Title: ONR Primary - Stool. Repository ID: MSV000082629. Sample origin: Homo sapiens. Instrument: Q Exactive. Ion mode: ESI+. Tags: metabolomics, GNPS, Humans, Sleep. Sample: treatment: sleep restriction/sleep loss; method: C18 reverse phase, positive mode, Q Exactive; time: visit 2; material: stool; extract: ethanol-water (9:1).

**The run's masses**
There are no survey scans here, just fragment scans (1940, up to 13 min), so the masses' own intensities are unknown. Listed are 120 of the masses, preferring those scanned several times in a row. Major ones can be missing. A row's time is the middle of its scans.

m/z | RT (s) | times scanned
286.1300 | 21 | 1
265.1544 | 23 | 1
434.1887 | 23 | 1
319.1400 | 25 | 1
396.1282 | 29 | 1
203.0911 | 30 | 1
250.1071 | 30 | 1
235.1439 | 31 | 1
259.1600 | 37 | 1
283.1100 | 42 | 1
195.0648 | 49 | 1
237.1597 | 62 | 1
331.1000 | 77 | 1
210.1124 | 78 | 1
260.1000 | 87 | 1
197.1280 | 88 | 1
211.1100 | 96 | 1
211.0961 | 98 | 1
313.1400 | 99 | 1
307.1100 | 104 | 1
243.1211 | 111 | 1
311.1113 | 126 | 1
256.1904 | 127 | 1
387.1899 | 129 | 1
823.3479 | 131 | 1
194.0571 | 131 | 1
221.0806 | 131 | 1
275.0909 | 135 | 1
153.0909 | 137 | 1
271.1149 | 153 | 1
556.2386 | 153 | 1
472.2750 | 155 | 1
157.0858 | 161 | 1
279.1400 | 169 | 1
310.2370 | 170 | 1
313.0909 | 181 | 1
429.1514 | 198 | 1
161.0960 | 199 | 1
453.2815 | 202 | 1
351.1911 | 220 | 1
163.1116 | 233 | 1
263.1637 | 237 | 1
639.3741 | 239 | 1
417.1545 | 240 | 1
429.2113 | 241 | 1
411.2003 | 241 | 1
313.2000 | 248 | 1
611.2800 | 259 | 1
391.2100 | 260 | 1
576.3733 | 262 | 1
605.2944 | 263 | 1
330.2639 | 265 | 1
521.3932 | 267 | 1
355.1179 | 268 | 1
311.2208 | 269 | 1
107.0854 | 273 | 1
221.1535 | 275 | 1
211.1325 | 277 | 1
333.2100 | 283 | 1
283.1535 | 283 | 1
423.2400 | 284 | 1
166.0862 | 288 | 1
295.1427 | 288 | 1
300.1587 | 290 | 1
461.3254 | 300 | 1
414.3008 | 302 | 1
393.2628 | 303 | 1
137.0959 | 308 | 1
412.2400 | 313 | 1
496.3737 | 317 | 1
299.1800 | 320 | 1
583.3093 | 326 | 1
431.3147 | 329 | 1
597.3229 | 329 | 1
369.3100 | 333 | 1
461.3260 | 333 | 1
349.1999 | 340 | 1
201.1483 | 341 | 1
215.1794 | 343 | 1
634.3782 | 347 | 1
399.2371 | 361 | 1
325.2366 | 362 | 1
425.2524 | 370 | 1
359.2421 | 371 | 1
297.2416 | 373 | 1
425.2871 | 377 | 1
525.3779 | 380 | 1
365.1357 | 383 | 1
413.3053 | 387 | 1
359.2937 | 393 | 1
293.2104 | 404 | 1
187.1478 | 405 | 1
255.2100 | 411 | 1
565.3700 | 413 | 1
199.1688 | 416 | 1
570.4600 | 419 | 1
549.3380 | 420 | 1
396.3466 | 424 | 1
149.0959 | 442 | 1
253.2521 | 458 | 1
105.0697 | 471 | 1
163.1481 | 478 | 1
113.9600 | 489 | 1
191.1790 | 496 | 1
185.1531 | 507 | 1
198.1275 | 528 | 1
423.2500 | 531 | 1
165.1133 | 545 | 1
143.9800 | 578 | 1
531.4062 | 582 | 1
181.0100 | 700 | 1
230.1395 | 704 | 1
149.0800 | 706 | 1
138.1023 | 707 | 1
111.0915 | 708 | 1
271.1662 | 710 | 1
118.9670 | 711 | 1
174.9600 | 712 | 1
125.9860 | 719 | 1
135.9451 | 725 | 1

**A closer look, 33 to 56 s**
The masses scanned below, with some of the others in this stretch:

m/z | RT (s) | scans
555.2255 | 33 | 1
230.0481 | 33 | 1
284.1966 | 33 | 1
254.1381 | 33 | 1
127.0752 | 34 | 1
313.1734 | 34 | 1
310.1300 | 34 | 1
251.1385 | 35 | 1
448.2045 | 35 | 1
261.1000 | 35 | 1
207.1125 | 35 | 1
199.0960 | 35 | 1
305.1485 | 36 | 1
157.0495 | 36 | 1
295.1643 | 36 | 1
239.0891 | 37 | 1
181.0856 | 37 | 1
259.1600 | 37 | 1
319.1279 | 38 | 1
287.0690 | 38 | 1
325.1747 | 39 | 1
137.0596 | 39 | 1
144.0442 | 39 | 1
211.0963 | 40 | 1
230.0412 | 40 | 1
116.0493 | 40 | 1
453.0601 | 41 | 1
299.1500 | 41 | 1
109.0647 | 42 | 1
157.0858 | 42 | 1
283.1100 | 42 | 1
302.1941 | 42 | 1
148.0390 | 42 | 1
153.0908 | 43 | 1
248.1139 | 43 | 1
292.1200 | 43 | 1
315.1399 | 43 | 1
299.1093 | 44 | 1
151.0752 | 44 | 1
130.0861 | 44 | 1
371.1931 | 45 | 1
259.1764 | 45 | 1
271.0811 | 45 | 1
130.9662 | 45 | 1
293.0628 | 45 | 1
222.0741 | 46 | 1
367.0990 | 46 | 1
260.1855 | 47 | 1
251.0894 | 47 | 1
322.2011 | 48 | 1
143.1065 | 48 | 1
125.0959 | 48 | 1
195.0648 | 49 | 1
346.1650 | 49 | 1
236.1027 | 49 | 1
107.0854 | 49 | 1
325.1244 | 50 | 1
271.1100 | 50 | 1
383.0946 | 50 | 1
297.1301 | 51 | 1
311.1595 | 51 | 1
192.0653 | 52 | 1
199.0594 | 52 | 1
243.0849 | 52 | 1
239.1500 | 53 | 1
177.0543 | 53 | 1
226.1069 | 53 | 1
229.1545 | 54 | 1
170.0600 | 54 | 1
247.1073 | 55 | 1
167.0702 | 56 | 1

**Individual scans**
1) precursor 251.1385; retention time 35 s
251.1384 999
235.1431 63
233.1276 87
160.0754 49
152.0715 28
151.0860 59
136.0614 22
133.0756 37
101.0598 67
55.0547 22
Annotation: Ion formula C13H19N2O3+; adduct and structure open.
Annotated peaks:
  55.0547: C4H7+
  101.0598: C5H9O2+
  133.0756: C8H9N2+
  151.0860: C8H11N2O+
  152.0715: C8H10NO2+
  160.0754: C10H10NO+
  233.1276: C13H17N2O2+
  251.1384: C13H19N2O3+ (precursor)

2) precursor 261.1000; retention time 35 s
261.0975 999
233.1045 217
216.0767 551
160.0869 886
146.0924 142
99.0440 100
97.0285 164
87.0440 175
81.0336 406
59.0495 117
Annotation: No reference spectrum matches. No confident formula. Mass differences fit CO to 233.1045. Fragments with one fitting formula: 160.0869 C9H10N3+, 146.0924 C5H12N3O2+, 99.0440 C5H7O2+, 97.0285 C5H5O2+, 87.0440 C4H7O2+, 81.0336 C5H5O+, 59.0495 C3H7O+.

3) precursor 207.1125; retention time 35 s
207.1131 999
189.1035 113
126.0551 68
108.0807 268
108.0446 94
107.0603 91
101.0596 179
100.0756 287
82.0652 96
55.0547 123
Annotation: Ion formula C11H15N2O2+; adduct and structure open.
Annotated peaks:
  55.0547: C4H7+
  82.0652: C5H8N+
  100.0756: C5H10NO+
  101.0596: C5H9O2+
  107.0603: C6H7N2+
  108.0446: C6H6NO+
  108.0807: C7H10N+
  126.0551: C6H8NO2+
  207.1131: C11H15N2O2+ (precursor)

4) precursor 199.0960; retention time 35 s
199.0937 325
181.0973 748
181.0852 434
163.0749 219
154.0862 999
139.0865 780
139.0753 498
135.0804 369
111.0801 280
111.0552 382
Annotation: Likely formula C10H14O4 ([M+H]+, ion C10H15O4+). Some main peaks are unassigned, so the spectrum may be mixed.

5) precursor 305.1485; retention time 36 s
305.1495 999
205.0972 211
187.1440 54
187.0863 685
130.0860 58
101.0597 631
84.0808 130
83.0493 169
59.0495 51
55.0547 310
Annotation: Tentative composition C16H21N2O4+.
Annotated peaks:
  55.0547: C4H7+
  59.0495: C3H7O+
  83.0493: C5H7O+
  84.0808: C5H10N+
  101.0597: C5H9O2+
  130.0860: C6H12NO2+
  187.0863: C11H11N2O+
  205.0972: C11H13N2O2+
  305.1495: C16H21N2O4+ (precursor)

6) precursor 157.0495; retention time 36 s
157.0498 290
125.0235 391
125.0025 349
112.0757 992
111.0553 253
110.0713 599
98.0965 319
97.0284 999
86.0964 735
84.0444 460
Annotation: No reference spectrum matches. No confident formula. Mass differences fit CH4O to 125.0235, C2H4O2 to 97.0284. Fragments with one fitting formula: 125.0235 C6H5O3+, 111.0553 C5H7N2O+, 97.0284 C5H5O2+, 84.0444 C4H6NO+. Possible markers: 84.0444 (glutamate or glutamine fragment).

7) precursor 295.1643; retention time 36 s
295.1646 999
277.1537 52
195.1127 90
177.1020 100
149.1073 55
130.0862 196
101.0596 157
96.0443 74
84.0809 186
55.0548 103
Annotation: Tentative composition C15H23N2O4+.
Annotated peaks:
  55.0548: C4H7+
  84.0809: C5H10N+
  96.0443: C5H6NO+
  101.0596: C5H9O2+
  130.0862: C6H12NO2+
  149.1073: C9H13N2+
  177.1020: C10H13N2O+
  195.1127: C10H15N2O2+
  277.1537: C15H21N2O3+
  295.1646: C15H23N2O4+ (precursor)

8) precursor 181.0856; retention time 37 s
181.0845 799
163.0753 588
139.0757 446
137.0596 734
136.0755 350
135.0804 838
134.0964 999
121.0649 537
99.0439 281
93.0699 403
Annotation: Comes out with scan 4, and together they fit one molecule, C10H14O4, as [M+H]+ there and [M+H-H2O]+ here. Without that clue: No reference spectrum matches. No confident formula. Mass differences fit H2O to 163.0753, C2H2O to 139.0757, CH2O2 to 135.0804, C2H4O2 to 121.0649. Fragments with one fitting formula: 139.0757 C8H11O2+, 136.0755 C8H10NO+, 135.0804 C9H11O+, 121.0649 C8H9O+, 99.0439 C5H7O2+, 93.0699 C7H9+. Possible markers: 136.0755 (tyrosine immonium).

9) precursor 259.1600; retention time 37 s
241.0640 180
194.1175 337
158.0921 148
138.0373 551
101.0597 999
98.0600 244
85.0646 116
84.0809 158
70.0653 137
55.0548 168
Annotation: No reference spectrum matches. No confident formula. Fragments with one fitting formula: 98.0600 C5H8NO+, 84.0809 C5H10N+, 70.0653 C4H8N+, 55.0548 C4H7+. Possible markers: 84.0809 (lysine or pipecolate immonium).

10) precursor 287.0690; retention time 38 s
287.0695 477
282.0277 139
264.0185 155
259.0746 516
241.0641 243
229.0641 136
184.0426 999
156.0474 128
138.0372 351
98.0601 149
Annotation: Ion formula C11H15N2O5S+; adduct and structure open.
Annotated peaks:
  98.0601: C5H8NO+
  138.0372: C7H8NS+
  156.0474: C7H10NOS+
  184.0426: C8H10NO2S+
  229.0641: C9H13N2O3S+
  241.0641: C10H13N2O3S+
  259.0746: C10H15N2O4S+
  287.0695: C11H15N2O5S+ (precursor)

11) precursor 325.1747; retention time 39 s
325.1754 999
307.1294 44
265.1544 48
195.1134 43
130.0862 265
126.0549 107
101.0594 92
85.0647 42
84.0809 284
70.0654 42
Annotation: Tentative composition C16H25N2O5+.
Annotated peaks:
  70.0654: C4H8N+
  84.0809: C5H10N+
  85.0647: C5H9O+
  101.0594: C5H9O2+
  126.0549: C6H8NO2+
  130.0862: C6H12NO2+
  195.1134: C10H15N2O2+
  265.1544: C14H21N2O3+
  325.1754: C16H25N2O5+ (precursor)

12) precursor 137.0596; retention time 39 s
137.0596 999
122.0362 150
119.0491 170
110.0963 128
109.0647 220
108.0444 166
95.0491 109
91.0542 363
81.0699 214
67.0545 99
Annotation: Likely formula C8H8O2 ([M+H]+, ion C8H9O2+).
Annotated peaks:
  67.0545: C5H7+
  81.0699: C6H9+
  91.0542: C7H7+
  95.0491: C6H7O+
  109.0647: C7H9O+
  119.0491: C8H7O+
  122.0362: C7H6O2+•
  137.0596: C8H9O2+ (precursor)
Chance of each structure for C8H8O2 [M+H]+:
  4-ethylcyclohexa-3,5-diene-1,2-dione, CCC1=CC(=O)C(=O)C=C1 0.05
  3-ethylcyclohexa-3,5-diene-1,2-dione, CCC1=CC=CC(=O)C1=O 0.05
  2,6-Dimethylbenzoquinone, CC1=CC(=O)C=C(C)C1=O 0.04
  none of these 0.86

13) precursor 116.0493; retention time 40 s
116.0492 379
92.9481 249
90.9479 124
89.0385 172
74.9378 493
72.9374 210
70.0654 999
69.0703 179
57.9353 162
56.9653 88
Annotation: Ion formula C8H6N+; adduct and structure open. Another ion of the same compound would help confirm this. Some main peaks are unassigned, so the spectrum may be mixed.

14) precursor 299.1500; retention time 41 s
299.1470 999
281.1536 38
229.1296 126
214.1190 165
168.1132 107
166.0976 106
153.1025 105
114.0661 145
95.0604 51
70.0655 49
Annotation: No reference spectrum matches. No confident formula. Fragments with one fitting formula: 166.0976 C8H12N3O+, 153.1025 C8H13N2O+, 114.0661 C4H8N3O+, 95.0604 C5H7N2+, 70.0655 C4H8N+. Possible markers: 70.0655 (proline immonium).

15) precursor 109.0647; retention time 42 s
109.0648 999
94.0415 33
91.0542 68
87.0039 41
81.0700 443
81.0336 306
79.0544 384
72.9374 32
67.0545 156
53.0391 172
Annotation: Ion formula C7H9O+; adduct and structure open.
Annotated peaks:
  53.0391: C4H5+
  67.0545: C5H7+
  79.0544: C6H7+
  81.0336: C5H5O+
  81.0700: C6H9+
  91.0542: C7H7+
  109.0648: C7H9O+ (precursor)

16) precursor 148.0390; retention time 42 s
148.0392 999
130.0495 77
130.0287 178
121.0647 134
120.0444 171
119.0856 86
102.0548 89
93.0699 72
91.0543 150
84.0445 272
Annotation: Likely formula C8H5NO2 ([M+H]+, ion C8H6NO2+).

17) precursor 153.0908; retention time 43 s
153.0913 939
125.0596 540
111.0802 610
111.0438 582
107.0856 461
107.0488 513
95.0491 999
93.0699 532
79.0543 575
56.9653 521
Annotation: Ion formula C9H13O2+; adduct and structure open.
Annotated peaks:
  79.0543: C6H7+
  93.0699: C7H9+
  95.0491: C6H7O+
  107.0488: C7H7O+
  107.0856: C8H11+
  111.0438: C6H7O2+
  111.0802: C7H11O+
  125.0596: C7H9O2+
  153.0913: C9H13O2+ (precursor)

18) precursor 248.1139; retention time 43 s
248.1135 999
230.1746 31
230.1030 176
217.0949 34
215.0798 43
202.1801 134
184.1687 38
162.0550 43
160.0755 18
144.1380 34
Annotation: Tentative composition C11H14N5O2+.
Annotated peaks:
  162.0550: C9H8NO2+
  215.0798: C10H9N5O+•
  217.0949: C10H11N5O+•
  230.1030: C11H12N5O+
  248.1135: C11H14N5O2+ (precursor)
Chance of each structure:
  Galidesivir, N=c1[nH]cnc2c(C3NC(CO)C(O)C3O)c[nH]c12 as [M+H-H2O]+ 0.07
  CC(CO)C1=CN1c1nc2[nH]cnc2c(=O)n1C as [M+H]+ (in silico) 0.05
  none of these 0.88

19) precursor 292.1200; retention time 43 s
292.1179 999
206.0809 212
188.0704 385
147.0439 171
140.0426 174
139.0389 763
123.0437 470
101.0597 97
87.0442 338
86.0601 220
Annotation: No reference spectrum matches. Ranked ion formulas (unconfirmed): C12H22NO5S+ 0.15. Fragments with one fitting formula: 101.0597 C5H9O2+, 87.0442 C4H7O2+, 86.0601 C4H8NO+.

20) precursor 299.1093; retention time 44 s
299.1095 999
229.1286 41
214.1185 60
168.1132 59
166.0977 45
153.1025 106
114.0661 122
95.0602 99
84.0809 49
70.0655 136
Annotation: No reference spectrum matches. Ranked ion formulas (unconfirmed): C10H15N6O5+ 0.42. Fragments with one fitting formula: 114.0661 C4H8N3O+, 95.0602 C5H7N2+, 84.0809 C5H10N+, 70.0655 C4H8N+. Possible markers: 84.0809 (lysine or pipecolate immonium), 70.0655 (proline immonium).

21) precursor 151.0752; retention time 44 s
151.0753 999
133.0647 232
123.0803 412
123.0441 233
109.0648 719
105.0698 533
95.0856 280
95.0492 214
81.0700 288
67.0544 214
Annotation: Ion formula C9H11O2+; adduct and structure open.
Annotated peaks:
  67.0544: C5H7+
  81.0700: C6H9+
  95.0492: C6H7O+
  95.0856: C7H11+
  105.0698: C8H9+
  109.0648: C7H9O+
  123.0441: C7H7O2+
  123.0803: C8H11O+
  133.0647: C9H9O+
  151.0753: C9H11O2+ (precursor)

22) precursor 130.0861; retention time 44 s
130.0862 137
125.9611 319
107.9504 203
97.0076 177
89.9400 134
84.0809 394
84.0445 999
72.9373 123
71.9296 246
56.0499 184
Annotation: Ion formula C6H12NO2+; adduct and structure open.
Annotated peaks:
  56.0499: C3H6N+
  84.0445: C4H6NO+
  84.0809: C5H10N+
  130.0862: C6H12NO2+ (precursor)

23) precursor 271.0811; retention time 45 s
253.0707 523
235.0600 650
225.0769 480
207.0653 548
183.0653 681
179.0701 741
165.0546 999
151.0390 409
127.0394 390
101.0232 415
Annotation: Level 4: C12H14O7 | [M+H]+.
Annotated peaks:
  101.0232: C4H5O3+
  127.0394: C6H7O3+
  151.0390: C8H7O3+
  165.0546: C9H9O3+
  179.0701: C10H11O3+
  183.0653: C9H11O4+
  207.0653: C11H11O4+
  235.0600: C12H11O5+
  253.0707: C12H13O6+

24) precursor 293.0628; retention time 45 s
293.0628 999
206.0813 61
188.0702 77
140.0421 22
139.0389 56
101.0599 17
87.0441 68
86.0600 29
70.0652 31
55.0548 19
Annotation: Elutes with scan 23, and the two masses fit one molecule, C12H14O7, as [M+H]+ there and [M+Na]+ here. Without that clue: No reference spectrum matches. No confident formula. Fragments with one fitting formula: 139.0389 C7H7O3+, 101.0599 C5H9O2+, 87.0441 C4H7O2+, 86.0600 C4H8NO+, 70.0652 C4H8N+, 55.0548 C4H7+. Possible markers: 70.0652 (proline immonium).

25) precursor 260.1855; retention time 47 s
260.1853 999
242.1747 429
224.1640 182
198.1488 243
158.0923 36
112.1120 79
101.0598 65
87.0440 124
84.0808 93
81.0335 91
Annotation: Ion formula C13H26NO4+; adduct and structure open.
Annotated peaks:
  81.0335: C5H5O+
  84.0808: C5H10N+
  87.0440: C4H7O2+
  101.0598: C5H9O2+
  112.1120: C7H14N+
  198.1488: C11H20NO2+
  224.1640: C13H22NO2+
  242.1747: C13H24NO3+
  260.1853: C13H26NO4+ (precursor)

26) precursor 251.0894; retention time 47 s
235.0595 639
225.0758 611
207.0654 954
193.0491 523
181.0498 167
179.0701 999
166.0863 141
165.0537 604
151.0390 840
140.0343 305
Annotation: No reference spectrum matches. No confident formula.

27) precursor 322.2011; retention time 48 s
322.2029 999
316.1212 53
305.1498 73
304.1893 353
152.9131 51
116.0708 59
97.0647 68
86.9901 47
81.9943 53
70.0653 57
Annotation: Ion formula C18H28NO4+; adduct and structure open.

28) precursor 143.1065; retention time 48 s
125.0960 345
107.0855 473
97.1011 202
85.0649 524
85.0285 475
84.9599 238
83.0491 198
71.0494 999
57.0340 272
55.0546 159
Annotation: Ion formula C8H15O2+; adduct and structure open.
Annotated peaks:
  55.0546: C4H7+
  57.0340: C3H5O+
  71.0494: C4H7O+
  83.0491: C5H7O+
  85.0285: C4H5O2+
  85.0649: C5H9O+
  97.1011: C7H13+
  107.0855: C8H11+
  125.0960: C8H13O+

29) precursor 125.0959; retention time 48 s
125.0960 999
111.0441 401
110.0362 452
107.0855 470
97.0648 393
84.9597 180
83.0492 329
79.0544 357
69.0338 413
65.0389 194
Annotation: Ion formula C8H13O+; adduct and structure open.
Annotated peaks:
  65.0389: C5H5+
  69.0338: C4H5O+
  79.0544: C6H7+
  83.0492: C5H7O+
  97.0648: C6H9O+
  107.0855: C8H11+
  125.0960: C8H13O+ (precursor)

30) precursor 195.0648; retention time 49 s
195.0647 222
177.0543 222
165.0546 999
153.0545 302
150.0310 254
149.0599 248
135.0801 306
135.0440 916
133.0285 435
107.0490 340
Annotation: Formula C10H10O4 ([M+H]+), rings plus double bonds: 6. No structure assigned.
Annotated peaks:
  107.0490: C7H7O+
  133.0285: C8H5O2+
  135.0440: C8H7O2+
  149.0599: C9H9O2+
  150.0310: C8H6O3+•
  153.0545: C8H9O3+
  165.0546: C9H9O3+
  177.0543: C10H9O3+
  195.0647: C10H11O4+ (precursor)

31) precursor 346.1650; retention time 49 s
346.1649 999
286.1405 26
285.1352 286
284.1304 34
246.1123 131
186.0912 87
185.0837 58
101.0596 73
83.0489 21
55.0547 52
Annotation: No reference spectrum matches. Ranked ion formulas (unconfirmed): C19H24NO5+ 0.68. If C19H24NO5+: fragments: 246.1123 C14H16NO3+, 186.0912 C12H12NO+, 101.0596 C5H9O2+, 83.0489 C5H7O+, 55.0547 C4H7+.

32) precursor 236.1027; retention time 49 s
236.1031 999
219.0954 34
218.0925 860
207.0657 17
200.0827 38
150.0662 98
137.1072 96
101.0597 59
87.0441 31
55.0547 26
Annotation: Likely formula C11H13N3O3 ([M+H]+, ion C11H14N3O3+).
Annotated peaks:
  101.0597: C5H9O2+
  137.1072: C8H13N2+
  150.0662: C7H8N3O+
  200.0827: C11H10N3O+
  218.0925: C11H12N3O2+
  236.1031: C11H14N3O3+ (precursor)
Chance of each structure for C11H13N3O3 [M+H]+:
  4-[(2-oxo-1,3-dihydrobenzimidazol-5-yl)amino]butanoic acid, O=C(O)CCCNc1ccc2[nH]c(=O)[nH]c2c1 0.37
  none of these 0.63

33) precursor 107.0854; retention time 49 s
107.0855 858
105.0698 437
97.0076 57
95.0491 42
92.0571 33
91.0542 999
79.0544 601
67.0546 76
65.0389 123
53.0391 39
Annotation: Ion formula C8H11+; adduct and structure open.
Annotated peaks:
  65.0389: C5H5+
  67.0546: C5H7+
  79.0544: C6H7+
  91.0542: C7H7+
  107.0855: C8H11+ (precursor)

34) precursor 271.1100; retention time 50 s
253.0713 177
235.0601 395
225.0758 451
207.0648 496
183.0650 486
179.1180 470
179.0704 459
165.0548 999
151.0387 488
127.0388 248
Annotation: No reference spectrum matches. No confident formula. Fragments with one fitting formula: 127.0388 C6H7O3+.

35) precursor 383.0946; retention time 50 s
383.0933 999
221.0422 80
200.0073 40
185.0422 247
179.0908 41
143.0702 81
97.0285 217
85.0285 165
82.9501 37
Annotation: Likely formula C15H20O10 ([M+Na]+, ion C15H20NaO10+).
Annotated peaks:
  85.0285: C4H5O2+
  97.0285: C5H5O2+
  143.0702: C7H11O3+
  179.0908: C7H15O5+
  185.0422: C6H10NaO5+
  221.0422: C9H10NaO5+
  383.0933: C15H20NaO10+ (precursor)
Chance of each structure for C15H20O10 [M+Na]+:
  Glucosyringic acid, COc1cc(C(=O)O)cc(OC)c1OC1OC(CO)C(O)C(O)C1O 0.13
  O=C(O)C(O)Cc1ccc(OC2OC(CO)C(O)C(O)C2O)c(O)c1 0.04
  COc1cc(OC)c(OC2OC(CO)C(O)C(O)C2O)c(C(=O)O)c1 0.03
  none of these 0.80

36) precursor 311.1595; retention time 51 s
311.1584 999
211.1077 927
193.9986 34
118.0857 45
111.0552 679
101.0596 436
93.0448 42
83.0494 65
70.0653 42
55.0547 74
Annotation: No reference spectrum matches. Ranked ion formulas (unconfirmed): C15H23N2O5+ 0.90. The first would be C15H22N2O5 as [M+H]+. If C15H23N2O5+: fragment formulas: 211.1077 C10H15N2O3+, 118.0857 C5H12NO2+, 111.0552 C5H7N2O+, 101.0596 C5H9O2+, 93.0448 C5H5N2+, 83.0494 C5H7O+, 70.0653 C4H8N+, 55.0547 C4H7+.

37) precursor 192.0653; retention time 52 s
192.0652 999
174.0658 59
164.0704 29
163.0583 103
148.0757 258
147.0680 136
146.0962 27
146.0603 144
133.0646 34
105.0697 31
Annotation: Likely formula C10H9NO3 ([M+H]+, ion C10H10NO3+).
Annotated peaks:
  105.0697: C8H9+
  133.0646: C9H9O+
  146.0603: C9H8NO+
  147.0680: C9H9NO+•
  148.0757: C9H10NO+
  164.0704: C9H10NO2+
  192.0652: C10H10NO3+ (precursor)

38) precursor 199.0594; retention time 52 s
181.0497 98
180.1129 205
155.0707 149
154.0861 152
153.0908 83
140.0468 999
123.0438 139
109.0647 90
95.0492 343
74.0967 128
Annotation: Likely Syringic acid, COc1cc(C(=O)O)cc(OC)c1O (C9H10O5, [M+H]+). Likely class: Benzene and substituted derivatives.
Annotated peaks:
  95.0492: C6H7O+
  109.0647: C7H9O+
  123.0438: C7H7O2+
  140.0468: C7H8O3+•
  155.0707: C8H11O3+
  181.0497: C9H9O4+
Chance of each structure for C9H10O5 [M+H]+:
  Syringic acid, COc1cc(C(=O)O)cc(OC)c1O 0.78
  none of these 0.22

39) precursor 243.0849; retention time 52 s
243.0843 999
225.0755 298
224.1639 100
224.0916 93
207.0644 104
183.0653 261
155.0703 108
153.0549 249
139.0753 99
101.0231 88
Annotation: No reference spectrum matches. Ranked ion formulas (unconfirmed): C10H12N4NaO2+ 0.13. Mass differences fit H2O to 225.0755, 2 H2O to 207.0644. Fragments with one fitting formula: 155.0703 C8H11O3+, 153.0549 C8H9O3+, 101.0231 C4H5O3+.

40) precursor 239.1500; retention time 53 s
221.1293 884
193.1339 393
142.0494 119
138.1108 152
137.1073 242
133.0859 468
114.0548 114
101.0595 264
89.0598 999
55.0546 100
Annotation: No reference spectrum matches. No confident formula. Fragments with one fitting formula: 137.1073 C8H13N2+, 133.0859 C6H13O3+, 114.0548 C5H8NO2+, 89.0598 C4H9O2+. Possible markers: 133.0859 (polyethylene glycol unit), 89.0598 (polyethylene glycol unit).

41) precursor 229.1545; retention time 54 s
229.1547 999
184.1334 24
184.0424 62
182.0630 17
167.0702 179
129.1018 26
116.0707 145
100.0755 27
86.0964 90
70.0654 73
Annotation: Likely formula C11H20N2O3 ([M+H]+, ion C11H21N2O3+). Likely class: Carboxylic acids and derivatives.
Annotated peaks:
  70.0654: C4H8N+
  86.0964: C5H12N+
  100.0755: C5H10NO+
  116.0707: C5H10NO2+
  129.1018: C6H13N2O+
  184.1334: C10H18NO2+
  229.1547: C11H21N2O3+ (precursor)
Chance of each structure for C11H20N2O3 [M+H]+:
  Leucylproline, CC(C)CC(N)C(=O)N1CCCC1C(=O)O 0.36
  H-Ile-Pro-OH, CCC(C)C(N)C(=O)N1CCCC1C(=O)O 0.07
  none of these 0.57

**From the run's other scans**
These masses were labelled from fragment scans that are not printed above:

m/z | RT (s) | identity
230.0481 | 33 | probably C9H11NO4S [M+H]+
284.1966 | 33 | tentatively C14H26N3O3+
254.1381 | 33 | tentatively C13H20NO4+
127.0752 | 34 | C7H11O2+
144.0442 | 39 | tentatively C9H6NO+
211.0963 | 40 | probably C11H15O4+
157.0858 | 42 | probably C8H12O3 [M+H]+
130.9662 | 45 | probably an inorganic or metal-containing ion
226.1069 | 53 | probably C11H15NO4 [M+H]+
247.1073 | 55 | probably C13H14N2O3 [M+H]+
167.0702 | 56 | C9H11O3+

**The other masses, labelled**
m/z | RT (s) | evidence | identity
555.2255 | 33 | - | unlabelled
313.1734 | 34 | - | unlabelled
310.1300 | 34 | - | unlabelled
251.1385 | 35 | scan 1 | C13H19N2O3+
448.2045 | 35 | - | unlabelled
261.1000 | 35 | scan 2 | unlabelled
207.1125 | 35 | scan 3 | C11H15N2O2+
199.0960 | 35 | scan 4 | probably C10H14O4 [M+H]+ (the spectrum may be mixed)
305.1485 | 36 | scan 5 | tentatively C16H21N2O4+
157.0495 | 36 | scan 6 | unlabelled
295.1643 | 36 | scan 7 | tentatively C15H23N2O4+
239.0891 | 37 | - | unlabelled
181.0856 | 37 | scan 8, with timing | probably [M+H-H2O]+ of the molecule that gives 199.0960 (C10H14O4)
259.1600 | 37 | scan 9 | unlabelled
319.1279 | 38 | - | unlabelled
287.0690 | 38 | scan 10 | C11H15N2O5S+
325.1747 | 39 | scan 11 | tentatively C16H25N2O5+
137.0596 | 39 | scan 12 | probably C8H8O2 [M+H]+
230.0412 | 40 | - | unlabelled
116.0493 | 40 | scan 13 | probably C8H6N+ (the spectrum may be mixed)
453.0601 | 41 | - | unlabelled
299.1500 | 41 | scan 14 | unlabelled
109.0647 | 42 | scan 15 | C7H9O+
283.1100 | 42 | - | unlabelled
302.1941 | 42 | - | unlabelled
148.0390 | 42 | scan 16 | probably C8H5NO2 [M+H]+
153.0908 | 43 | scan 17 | C9H13O2+
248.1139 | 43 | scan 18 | tentatively C11H14N5O2+
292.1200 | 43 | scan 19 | unlabelled
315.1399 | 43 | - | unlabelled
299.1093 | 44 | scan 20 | unlabelled
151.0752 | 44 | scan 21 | C9H11O2+
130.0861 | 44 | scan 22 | C6H12NO2+
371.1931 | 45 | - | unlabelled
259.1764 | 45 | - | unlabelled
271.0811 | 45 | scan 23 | probably C12H14O7 [M+H]+
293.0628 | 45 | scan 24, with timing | probably [M+Na]+ of the molecule that gives 271.0811 (C12H14O7)
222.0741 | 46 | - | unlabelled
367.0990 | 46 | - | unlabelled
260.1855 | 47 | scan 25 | C13H26NO4+
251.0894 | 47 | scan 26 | unlabelled
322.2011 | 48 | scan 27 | probably C18H28NO4+
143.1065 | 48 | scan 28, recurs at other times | C8H15O2+ (perhaps background, or a peak's tail)
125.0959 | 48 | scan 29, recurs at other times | C8H13O+ (perhaps background, or a peak's tail)
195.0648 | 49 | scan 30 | probably C10H10O4 [M+H]+
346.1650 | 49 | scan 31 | unlabelled
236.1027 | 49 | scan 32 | probably C11H13N3O3 [M+H]+
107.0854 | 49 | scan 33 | C8H11+
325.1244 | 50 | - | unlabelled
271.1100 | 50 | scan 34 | unlabelled
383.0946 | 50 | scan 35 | probably C15H20O10 [M+Na]+
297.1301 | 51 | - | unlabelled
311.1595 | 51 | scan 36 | unlabelled
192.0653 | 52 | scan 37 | probably C10H9NO3 [M+H]+
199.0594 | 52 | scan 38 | likely Syringic acid, C9H10O5 [M+H]+
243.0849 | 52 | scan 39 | unlabelled
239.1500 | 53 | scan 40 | unlabelled
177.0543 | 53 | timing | probably [M+H-H2O]+ of the molecule that gives 195.0648 (C10H10O4)
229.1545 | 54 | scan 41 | probably C11H20N2O3 [M+H]+
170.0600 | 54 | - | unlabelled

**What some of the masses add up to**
- At 35 s, 2 masses probably come from one molecule, C10H14O4: 199.0960 [M+H]+ and 181.0856 [M+H-H2O]+.
- At 45 s, 2 masses probably come from one molecule, C12H14O7: 271.0811 [M+H]+ and 293.0628 [M+Na]+.
- At 49 s, 2 masses probably come from one molecule, C10H10O4: 195.0648 [M+H]+ and 177.0543 [M+H-H2O]+.